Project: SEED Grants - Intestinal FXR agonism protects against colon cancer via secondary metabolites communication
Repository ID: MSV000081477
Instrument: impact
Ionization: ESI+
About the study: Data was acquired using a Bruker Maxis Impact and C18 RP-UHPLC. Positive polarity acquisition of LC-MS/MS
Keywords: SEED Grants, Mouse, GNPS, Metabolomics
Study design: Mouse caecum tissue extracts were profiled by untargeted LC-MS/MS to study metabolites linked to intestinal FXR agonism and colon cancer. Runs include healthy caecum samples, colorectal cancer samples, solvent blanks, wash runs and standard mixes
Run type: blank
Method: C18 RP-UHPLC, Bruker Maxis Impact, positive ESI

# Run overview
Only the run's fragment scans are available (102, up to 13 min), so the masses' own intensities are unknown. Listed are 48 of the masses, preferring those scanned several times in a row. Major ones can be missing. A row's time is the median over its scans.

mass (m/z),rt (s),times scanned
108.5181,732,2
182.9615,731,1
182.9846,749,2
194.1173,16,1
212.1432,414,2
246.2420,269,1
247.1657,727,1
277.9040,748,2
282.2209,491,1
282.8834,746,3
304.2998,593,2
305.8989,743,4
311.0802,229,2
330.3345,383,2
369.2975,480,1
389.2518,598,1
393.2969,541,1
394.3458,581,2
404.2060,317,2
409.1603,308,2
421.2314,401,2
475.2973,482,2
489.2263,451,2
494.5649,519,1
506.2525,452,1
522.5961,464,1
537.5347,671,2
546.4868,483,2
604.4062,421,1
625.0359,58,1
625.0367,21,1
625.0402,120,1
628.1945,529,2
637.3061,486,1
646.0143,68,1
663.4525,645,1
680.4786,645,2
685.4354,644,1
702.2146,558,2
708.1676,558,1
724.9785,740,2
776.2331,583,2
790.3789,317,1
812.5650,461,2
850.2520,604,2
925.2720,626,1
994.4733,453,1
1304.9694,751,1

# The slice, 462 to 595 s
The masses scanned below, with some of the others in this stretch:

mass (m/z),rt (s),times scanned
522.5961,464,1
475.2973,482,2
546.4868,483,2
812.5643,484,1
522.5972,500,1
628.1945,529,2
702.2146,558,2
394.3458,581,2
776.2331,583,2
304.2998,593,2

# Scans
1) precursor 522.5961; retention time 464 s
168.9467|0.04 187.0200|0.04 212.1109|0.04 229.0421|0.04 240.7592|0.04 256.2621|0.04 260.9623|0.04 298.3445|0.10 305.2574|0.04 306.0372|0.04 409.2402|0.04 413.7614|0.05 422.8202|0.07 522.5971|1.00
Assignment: Ion formula probably C36H76N+.

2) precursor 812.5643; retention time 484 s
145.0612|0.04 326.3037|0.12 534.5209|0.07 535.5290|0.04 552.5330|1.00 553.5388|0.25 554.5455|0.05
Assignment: C41H83NO12P+; most likely C41H82NO12P as [M+H]+. No structure assigned. (p = 0.82).
Peak assignments:
- 552.5330: C35H70NO3+
- 534.5209: C35H68NO2+
- 326.3037: C20H40NO2+

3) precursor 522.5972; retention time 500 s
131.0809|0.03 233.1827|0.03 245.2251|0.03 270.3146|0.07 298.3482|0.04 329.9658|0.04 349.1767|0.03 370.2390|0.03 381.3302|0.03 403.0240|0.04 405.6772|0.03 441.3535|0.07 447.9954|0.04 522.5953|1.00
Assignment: Ion formula probably C36H76N+.

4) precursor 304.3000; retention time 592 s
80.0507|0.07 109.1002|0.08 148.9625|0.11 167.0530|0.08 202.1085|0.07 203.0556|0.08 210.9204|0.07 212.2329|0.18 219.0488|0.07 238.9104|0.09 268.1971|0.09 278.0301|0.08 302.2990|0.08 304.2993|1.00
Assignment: Ion formula probably C21H38N+. The call may need more than this one scan.

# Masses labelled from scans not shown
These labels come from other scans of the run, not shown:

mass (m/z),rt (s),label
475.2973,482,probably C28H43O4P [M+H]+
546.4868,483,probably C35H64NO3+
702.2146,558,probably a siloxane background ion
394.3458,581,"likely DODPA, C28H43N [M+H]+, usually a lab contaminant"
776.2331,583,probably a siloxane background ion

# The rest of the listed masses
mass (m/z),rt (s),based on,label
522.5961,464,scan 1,tentatively C36H76N+
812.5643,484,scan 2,probably C41H82NO12P [M+H]+
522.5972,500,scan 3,tentatively C36H76N+
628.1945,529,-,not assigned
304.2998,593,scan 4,tentatively C21H38N+